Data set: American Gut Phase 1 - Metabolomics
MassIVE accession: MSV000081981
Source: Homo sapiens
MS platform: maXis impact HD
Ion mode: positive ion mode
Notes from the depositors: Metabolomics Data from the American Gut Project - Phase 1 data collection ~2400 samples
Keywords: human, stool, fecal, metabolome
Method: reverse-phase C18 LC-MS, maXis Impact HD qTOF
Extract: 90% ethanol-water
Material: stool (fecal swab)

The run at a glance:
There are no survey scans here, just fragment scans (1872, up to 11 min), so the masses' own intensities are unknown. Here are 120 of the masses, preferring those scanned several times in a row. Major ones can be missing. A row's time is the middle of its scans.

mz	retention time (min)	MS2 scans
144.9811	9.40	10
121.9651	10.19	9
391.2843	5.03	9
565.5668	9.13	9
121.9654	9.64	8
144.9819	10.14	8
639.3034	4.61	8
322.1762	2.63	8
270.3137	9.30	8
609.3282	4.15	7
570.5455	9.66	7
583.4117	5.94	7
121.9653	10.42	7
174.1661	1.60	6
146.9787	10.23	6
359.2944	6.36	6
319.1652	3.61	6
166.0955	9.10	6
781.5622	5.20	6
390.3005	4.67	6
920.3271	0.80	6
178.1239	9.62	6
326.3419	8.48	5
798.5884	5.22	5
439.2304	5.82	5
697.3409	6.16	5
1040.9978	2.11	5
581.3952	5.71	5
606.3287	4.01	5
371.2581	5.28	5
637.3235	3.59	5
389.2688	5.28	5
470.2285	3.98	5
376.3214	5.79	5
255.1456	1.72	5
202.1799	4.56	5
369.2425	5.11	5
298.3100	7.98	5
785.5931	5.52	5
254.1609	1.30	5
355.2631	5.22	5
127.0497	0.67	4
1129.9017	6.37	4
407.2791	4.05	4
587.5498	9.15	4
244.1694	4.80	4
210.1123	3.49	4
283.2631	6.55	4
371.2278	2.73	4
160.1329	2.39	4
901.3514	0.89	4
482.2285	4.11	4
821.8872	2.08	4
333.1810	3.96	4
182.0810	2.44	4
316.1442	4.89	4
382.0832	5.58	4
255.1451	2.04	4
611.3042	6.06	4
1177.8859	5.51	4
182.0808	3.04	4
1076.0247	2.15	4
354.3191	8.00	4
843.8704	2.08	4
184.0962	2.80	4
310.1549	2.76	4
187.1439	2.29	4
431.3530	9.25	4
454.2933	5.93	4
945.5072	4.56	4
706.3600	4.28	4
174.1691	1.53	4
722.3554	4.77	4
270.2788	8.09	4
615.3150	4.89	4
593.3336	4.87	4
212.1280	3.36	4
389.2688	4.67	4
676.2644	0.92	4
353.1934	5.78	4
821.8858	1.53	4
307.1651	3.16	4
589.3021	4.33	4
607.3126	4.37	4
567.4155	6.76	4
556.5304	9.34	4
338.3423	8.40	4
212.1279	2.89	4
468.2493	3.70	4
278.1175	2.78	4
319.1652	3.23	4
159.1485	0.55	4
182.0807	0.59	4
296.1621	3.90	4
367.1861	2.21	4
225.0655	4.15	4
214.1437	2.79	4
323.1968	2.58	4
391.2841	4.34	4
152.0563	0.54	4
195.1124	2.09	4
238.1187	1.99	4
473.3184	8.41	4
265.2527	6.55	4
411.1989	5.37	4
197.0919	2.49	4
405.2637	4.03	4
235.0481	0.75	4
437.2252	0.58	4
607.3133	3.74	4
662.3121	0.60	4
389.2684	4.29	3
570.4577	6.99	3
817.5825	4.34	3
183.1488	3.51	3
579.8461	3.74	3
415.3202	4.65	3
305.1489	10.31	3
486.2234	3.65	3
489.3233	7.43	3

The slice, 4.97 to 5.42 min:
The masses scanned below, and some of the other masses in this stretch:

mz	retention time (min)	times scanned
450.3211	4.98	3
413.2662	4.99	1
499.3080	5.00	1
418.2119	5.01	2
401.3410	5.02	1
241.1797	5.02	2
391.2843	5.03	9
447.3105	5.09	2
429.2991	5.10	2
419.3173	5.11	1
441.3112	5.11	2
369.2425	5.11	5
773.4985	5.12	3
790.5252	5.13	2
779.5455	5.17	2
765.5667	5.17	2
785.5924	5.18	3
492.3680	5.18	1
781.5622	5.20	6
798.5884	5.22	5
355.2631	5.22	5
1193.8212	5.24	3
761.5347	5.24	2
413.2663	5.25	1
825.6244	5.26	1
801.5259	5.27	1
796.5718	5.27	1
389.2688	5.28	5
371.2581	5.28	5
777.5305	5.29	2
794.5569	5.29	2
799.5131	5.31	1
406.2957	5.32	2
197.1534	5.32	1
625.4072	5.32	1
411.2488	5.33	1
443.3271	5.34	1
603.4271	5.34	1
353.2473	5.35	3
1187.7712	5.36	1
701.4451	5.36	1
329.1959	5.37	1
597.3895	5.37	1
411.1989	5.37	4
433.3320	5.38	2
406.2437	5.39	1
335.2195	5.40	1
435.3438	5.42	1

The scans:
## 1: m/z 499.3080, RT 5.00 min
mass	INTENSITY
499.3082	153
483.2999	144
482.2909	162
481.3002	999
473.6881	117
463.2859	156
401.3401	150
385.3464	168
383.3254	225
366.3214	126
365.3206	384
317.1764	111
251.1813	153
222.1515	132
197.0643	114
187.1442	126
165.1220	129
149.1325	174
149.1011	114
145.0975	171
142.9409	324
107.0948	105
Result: Mass differences fit 2 H2O to 463.2859. Low-mass fragments fit 149.1325 C11H17+.

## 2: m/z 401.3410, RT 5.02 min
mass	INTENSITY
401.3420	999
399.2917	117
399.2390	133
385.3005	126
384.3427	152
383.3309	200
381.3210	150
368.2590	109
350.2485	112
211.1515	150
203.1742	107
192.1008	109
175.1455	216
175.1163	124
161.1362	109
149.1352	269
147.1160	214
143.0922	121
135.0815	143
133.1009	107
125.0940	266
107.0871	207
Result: Ion formula C27H45O2+; adduct and structure open. Some main peaks are unassigned, so the spectrum may be mixed.

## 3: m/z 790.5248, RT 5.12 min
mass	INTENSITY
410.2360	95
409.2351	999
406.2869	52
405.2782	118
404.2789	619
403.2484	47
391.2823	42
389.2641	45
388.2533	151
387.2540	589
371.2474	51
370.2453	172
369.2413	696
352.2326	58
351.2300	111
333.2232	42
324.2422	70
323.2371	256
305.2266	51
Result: Ion formula probably C48H72NO8+. This ion alone may not settle the call.
Peak formulas, by exact mass: 409.2351 C26H33O4+; 405.2782 C28H37O2+; 404.2789 C24H38NO4+; 403.2484 C24H35O5+; 391.2823 C24H39O4+; 369.2413 C24H33O3+; 352.2326 C16H34NO7+; 351.2300 C24H31O2+; 323.2371 C23H31O+; 305.2266 C23H29+

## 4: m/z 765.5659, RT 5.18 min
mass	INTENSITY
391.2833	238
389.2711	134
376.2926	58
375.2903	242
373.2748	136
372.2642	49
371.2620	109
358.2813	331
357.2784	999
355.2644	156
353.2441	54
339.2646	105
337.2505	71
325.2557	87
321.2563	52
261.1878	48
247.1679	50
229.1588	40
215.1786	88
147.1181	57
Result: Ion formula probably C48H77O7+. The call may need more than this one scan.
Peak formulas, by exact mass: 391.2833 C24H39O4+; 375.2903 C24H39O3+; 357.2784 C24H37O2+; 337.2505 C24H33O+; 321.2563 C24H33+; 247.1679 C16H23O2+; 229.1588 C16H21O+; 215.1786 C16H23+
Structure candidates, most likely first: CC(CCC(=O)OC1CCC2(C)C(C1)CC(O)C1C2CCC2(C)C(C(C)CCC(=O)O)CCC12)C1CCC2C3C(=O)CC4CC(O)CCC4(C)C3CCC12C as [M+H]+ (17%); CC(CCC(=O)O)C1CCC2C3C(O)CC4CC(OC(=O)CCC(C)C5CCC6C7C(O)CC8CC(O)CCC8(C)C7CC(O)C56C)CCC4(C)C3CCC12C as [M+H-H2O]+ (6%); CC(CCC(=O)OC1CCC2(C)C(CCC3C2CC(O)C2(C)C(C(C)CCC(=O)O)CCC32)C1)C1CCC2C3CCC4CC(O)CCC4(C)C3CC(=O)C12C as [M+H]+ (3%); not listed (74%)

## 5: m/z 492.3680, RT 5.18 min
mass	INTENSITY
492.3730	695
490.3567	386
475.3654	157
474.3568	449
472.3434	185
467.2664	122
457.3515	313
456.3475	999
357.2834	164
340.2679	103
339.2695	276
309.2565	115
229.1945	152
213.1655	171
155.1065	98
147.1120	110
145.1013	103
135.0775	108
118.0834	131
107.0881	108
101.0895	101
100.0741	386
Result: Mass differences fit H2O to 474.3568, 2 H2O to 456.3475. Low-mass fragments fit 155.1065 C9H15O2+, 147.1120 C6H15N2O2+, 145.1013 C11H13+.

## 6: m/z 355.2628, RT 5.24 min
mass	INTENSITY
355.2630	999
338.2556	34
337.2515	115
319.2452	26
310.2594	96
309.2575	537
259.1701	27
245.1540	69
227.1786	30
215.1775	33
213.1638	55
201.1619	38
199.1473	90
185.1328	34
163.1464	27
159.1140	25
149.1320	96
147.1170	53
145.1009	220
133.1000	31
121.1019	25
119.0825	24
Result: Ion formula C24H35O2+; adduct and structure open. Possibly formed in the source.
Peak formulas, by exact mass: 355.2630 precursor; 337.2515 C24H33O+ (loss of H2O); 309.2575 C23H33+ (loss of CH2O2); 245.1540 C16H21O2+ (loss of C8H14); 227.1786 C17H23+ (loss of C7H12O2); 213.1638 C16H21+ (loss of C8H14O2); 199.1473 C15H19+ (loss of C9H16O2); 185.1328 C14H17+ (loss of C10H18O2); 149.1320 C11H17+; 147.1170 C11H15+; 145.1009 C11H13+; 133.1000 C10H13+

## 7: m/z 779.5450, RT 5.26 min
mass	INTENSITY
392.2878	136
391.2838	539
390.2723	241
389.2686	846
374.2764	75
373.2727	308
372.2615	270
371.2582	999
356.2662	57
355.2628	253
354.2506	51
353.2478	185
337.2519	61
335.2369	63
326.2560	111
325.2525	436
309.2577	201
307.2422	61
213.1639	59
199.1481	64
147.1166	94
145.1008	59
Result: Low-mass fragments fit 147.1166 C11H15+, 145.1008 C11H13+.

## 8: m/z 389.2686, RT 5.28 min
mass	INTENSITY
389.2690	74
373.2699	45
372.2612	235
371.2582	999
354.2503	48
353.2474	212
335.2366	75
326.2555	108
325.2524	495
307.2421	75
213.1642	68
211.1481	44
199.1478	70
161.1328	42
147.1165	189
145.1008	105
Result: Ion formula C24H37O4+; adduct and structure open. Class: Steroids and steroid derivatives.
Peak formulas, by exact mass: 389.2690 precursor; 371.2582 C24H35O3+ (loss of H2O); 353.2474 C24H33O2+ (loss of 2 H2O); 335.2366 C24H31O+ (loss of 3 H2O); 325.2524 C23H33O+ (loss of CH2O2 + H2O); 307.2421 C23H31+; 213.1642 C16H21+ (loss of C8H16O4); 211.1481 C16H19+ (loss of C8H18O4); 199.1478 C15H19+ (loss of C9H18O4); 161.1328 C12H17+; 147.1165 C11H15+; 145.1008 C11H13+

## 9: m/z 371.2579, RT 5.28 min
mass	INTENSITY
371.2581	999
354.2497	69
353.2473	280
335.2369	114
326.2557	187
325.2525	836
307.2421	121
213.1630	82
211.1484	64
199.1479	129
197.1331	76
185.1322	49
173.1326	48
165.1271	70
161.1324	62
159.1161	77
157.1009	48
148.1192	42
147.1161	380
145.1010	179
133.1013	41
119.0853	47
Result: Ion formula C24H35O3+; adduct and structure open. Class: Steroids and steroid derivatives. Possibly formed in the source.
Peak formulas, by exact mass: 371.2581 precursor; 353.2473 C24H33O2+ (loss of H2O); 335.2369 C24H31O+ (loss of 2 H2O); 325.2525 C23H33O+ (loss of CH2O2); 307.2421 C23H31+ (loss of CH2O2 + H2O); 213.1630 C16H21+ (loss of C8H14O3); 211.1484 C16H19+ (loss of C8H16O3); 199.1479 C15H19+ (loss of C9H16O3); 185.1322 C14H17+ (loss of C10H18O3); 173.1326 C13H17+ (loss of C11H18O3); 165.1271 C11H17O+; 161.1324 C12H17+; 159.1161 C12H15+; 157.1009 C12H13+; 147.1161 C11H15+; 145.1010 C11H13+; 133.1013 C10H13+; 119.0853 C9H11+

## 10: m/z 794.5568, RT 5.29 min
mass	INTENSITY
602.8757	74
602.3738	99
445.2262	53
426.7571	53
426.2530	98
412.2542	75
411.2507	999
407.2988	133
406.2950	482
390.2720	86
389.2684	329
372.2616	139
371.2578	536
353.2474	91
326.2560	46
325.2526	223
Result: Ion formula probably C48H76NO8+. This ion alone may not settle the call.
Peak formulas, by exact mass: 411.2507 C26H35O4+; 406.2950 C24H40NO4+; 389.2684 C24H37O4+; 371.2578 C24H35O3+; 353.2474 C24H33O2+; 325.2526 C23H33O+

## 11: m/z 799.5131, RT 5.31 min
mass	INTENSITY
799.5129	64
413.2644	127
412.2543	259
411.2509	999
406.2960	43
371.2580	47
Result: Ion formula C48H72NaO8+; adduct and structure open. Class: Steroids and steroid derivatives.
Peak formulas, by exact mass: 799.5129 precursor; 413.2644 C24H38NaO4+; 371.2580 C24H35O3+

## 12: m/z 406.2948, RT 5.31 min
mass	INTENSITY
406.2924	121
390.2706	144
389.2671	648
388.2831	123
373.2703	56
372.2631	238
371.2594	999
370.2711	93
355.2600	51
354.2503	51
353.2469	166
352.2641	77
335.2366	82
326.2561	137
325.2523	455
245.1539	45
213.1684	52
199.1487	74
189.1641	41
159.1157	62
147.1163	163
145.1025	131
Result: Likely formula C24H36O4 ([M+NH4]+, ion C24H40NO4+).

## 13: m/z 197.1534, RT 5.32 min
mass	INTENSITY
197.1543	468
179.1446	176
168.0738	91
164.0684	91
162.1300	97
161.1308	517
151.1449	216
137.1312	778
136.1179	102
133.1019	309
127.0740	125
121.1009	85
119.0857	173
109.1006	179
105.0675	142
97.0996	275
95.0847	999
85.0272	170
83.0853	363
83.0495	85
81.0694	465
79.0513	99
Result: Ion formula C12H21O2+; adduct and structure open. This scan alone may not settle the call.
Peak formulas, by exact mass: 197.1543 precursor; 137.1312 C10H17+ (loss of C2H4O2); 121.1009 C9H13+ (loss of C3H8O2); 119.0857 C9H11+; 109.1006 C8H13+ (loss of C4H8O2); 95.0847 C7H11+ (loss of C5H10O2); 85.0272 C4H5O2+ (loss of C8H16); 83.0853 C6H11+ (loss of C6H10O2); 83.0495 C5H7O+ (loss of C7H14O); 81.0694 C6H9+ (loss of C6H12O2)

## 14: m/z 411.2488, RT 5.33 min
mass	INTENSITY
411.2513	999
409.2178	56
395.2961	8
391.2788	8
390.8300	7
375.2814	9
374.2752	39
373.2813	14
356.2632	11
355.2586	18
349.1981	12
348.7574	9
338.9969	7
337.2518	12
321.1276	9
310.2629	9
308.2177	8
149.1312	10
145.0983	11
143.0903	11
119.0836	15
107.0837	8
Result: Ion formula probably C24H36NaO4+. This scan alone may not settle the call.

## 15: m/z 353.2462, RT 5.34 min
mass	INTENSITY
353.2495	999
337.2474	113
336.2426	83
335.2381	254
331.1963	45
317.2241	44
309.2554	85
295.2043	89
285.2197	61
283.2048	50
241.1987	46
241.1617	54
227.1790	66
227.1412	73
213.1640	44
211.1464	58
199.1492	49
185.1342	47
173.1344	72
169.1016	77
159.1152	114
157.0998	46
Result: Mass differences fit 2 H2O to 317.2241, CO2 to 309.2554. Low-mass fragments fit 169.1016 C13H13+.

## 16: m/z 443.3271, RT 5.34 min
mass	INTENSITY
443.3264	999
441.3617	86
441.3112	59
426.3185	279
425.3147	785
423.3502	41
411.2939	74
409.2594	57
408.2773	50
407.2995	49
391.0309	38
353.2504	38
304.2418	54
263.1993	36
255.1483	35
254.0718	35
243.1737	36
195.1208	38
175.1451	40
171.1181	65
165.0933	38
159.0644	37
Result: Likely formula C27H42N2O3 ([M+H]+, ion C27H43N2O3+).
Peak formulas, by exact mass: 443.3264 precursor; 425.3147 C27H41N2O2+ (loss of H2O); 263.1993 C17H27O2+ (loss of C10H16N2O); 255.1483 C16H19N2O+ (loss of C11H24O2); 243.1737 C17H23O+

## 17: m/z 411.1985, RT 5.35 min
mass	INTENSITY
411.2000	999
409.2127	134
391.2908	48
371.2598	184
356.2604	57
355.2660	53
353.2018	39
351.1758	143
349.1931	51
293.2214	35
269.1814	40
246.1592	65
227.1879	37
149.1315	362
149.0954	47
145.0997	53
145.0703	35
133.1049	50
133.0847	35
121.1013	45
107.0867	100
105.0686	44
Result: Ion formula probably C19H32NaO8+. This scan alone may not settle the call.

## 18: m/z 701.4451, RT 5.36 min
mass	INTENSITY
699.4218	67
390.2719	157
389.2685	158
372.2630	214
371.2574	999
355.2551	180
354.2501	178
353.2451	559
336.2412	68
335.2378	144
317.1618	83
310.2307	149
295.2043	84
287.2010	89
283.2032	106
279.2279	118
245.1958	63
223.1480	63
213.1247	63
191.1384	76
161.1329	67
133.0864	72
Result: Low-mass fragments fit 133.0864 C6H13O3+.

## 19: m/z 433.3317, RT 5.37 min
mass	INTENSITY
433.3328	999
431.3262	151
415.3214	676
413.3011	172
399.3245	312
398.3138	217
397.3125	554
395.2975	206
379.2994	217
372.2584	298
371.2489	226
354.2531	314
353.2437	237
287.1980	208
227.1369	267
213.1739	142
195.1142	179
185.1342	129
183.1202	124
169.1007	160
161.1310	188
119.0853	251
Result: Ion formula C27H45O4+; adduct and structure open.

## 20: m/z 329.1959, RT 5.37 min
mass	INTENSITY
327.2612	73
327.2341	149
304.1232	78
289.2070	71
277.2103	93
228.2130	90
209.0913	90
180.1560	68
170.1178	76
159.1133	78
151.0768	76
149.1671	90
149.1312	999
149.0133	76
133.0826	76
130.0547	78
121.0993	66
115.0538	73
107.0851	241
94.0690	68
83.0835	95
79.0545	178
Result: Ion formula probably C17H29O6+.
Peak formulas, by exact mass: 149.1312 C11H17+ (loss of C6H12O6); 115.0538 C9H7+; 107.0851 C8H11+; 79.0545 C6H7+

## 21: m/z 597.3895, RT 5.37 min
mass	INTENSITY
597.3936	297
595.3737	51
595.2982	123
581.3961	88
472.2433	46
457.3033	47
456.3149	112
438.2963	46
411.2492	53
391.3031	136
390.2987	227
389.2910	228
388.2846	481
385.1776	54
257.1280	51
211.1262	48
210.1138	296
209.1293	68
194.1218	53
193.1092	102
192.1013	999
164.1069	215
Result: Ion formula probably C35H53N2O6+.
Peak formulas, by exact mass: 597.3936 precursor; 457.3033 C27H41N2O4+ (loss of C8H12O2); 411.2492 C21H35N2O6+ (loss of C14H18); 391.3031 C21H43O6+; 390.2987 C24H40NO3+; 389.2910 C24H39NO3+•; 388.2846 C24H38NO3+; 257.1280 C15H17N2O2+; 210.1138 C14H14N2+•; 193.1092 C11H15NO2+•; 192.1013 C11H14NO2+; 164.1069 C10H14NO+
Structure candidates for C35H52N2O6 [M+H]+, most likely first: 3'-N-Acetyl-4'-O-(10,12-octadecadienoyl)fusarochromanone, CCCCCC=CC=CCCCCCCCCC(=O)OCC(CC(=O)c1ccc2c(c1N)C(=O)CC(C)(C)O2)NC(C)=O (14%); not listed (86%)

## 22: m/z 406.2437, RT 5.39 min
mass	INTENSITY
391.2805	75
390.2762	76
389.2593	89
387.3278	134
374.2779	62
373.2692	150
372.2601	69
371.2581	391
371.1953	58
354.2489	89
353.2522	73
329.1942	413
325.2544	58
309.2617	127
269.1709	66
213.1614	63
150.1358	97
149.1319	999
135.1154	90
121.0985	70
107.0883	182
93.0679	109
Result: Ion formula probably C19H36NO8+.
Peak formulas, by exact mass: 329.1942 C17H29O6+ (loss of C2H7NO2); 149.1319 C11H17+

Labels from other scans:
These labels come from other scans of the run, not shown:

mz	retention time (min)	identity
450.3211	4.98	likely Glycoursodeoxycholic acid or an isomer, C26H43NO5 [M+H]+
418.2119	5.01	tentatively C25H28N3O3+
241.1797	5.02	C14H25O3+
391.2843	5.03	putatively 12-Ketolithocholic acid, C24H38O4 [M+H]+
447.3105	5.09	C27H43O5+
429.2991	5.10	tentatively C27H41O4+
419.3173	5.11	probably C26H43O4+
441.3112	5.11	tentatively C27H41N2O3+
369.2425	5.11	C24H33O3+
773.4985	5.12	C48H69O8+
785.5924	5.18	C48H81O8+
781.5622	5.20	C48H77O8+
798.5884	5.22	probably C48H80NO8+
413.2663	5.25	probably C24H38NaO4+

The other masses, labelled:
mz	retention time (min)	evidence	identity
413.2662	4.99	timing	probably [M+Na]+ of the molecule that gives 391.2843 (putatively 12-Ketolithocholic acid)
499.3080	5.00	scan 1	unassigned
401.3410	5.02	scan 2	probably C27H45O2+ (the spectrum may be mixed)
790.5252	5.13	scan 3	tentatively C48H72NO8+
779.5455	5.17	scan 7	unassigned
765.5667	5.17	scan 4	tentatively C48H77O7+
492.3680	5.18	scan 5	unassigned
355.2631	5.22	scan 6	C24H35O2+
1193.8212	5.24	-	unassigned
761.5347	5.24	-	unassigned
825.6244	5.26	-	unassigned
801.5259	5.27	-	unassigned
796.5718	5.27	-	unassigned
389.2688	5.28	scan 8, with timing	probably [M+H]+ of the molecule that gives 406.2957 (C24H36O4)
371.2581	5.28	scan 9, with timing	probably [M+H-H2O]+ of the molecule that gives 406.2957 (C24H36O4)
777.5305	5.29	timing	probably [2M+H]+ of the molecule that gives 406.2957 (C24H36O4)
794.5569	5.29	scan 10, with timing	probably [2M+NH4]+ of the molecule that gives 406.2957 (C24H36O4)
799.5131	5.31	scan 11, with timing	probably [2M+Na]+ of the molecule that gives 406.2957 (C24H36O4)
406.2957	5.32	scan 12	probably C24H36O4 [M+NH4]+
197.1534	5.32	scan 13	probably C12H21O2+
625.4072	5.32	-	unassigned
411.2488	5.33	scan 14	tentatively C24H36NaO4+
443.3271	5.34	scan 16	probably C27H42N2O3 [M+H]+
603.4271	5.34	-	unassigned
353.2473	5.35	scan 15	unassigned
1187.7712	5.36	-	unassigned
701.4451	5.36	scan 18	unassigned
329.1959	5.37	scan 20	tentatively C17H29O6+
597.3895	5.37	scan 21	tentatively C35H53N2O6+
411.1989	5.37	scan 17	tentatively C19H32NaO8+
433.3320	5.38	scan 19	probably C27H45O4+
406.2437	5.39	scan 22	tentatively C19H36NO8+
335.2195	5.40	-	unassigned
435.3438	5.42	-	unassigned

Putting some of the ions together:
- At 5.03 min, 2 masses probably come from one molecule, putatively 12-Ketolithocholic acid (C24H38O4): 391.2843 [M+H]+ and 413.2662 [M+Na]+.
- At 5.32 min, 6 masses probably come from one molecule, C24H36O4: 406.2957 [M+NH4]+, 389.2688 [M+H]+, 371.2581 [M+H-H2O]+, 777.5305 [2M+H]+, 799.5131 [2M+Na]+ and 794.5569 [2M+NH4]+.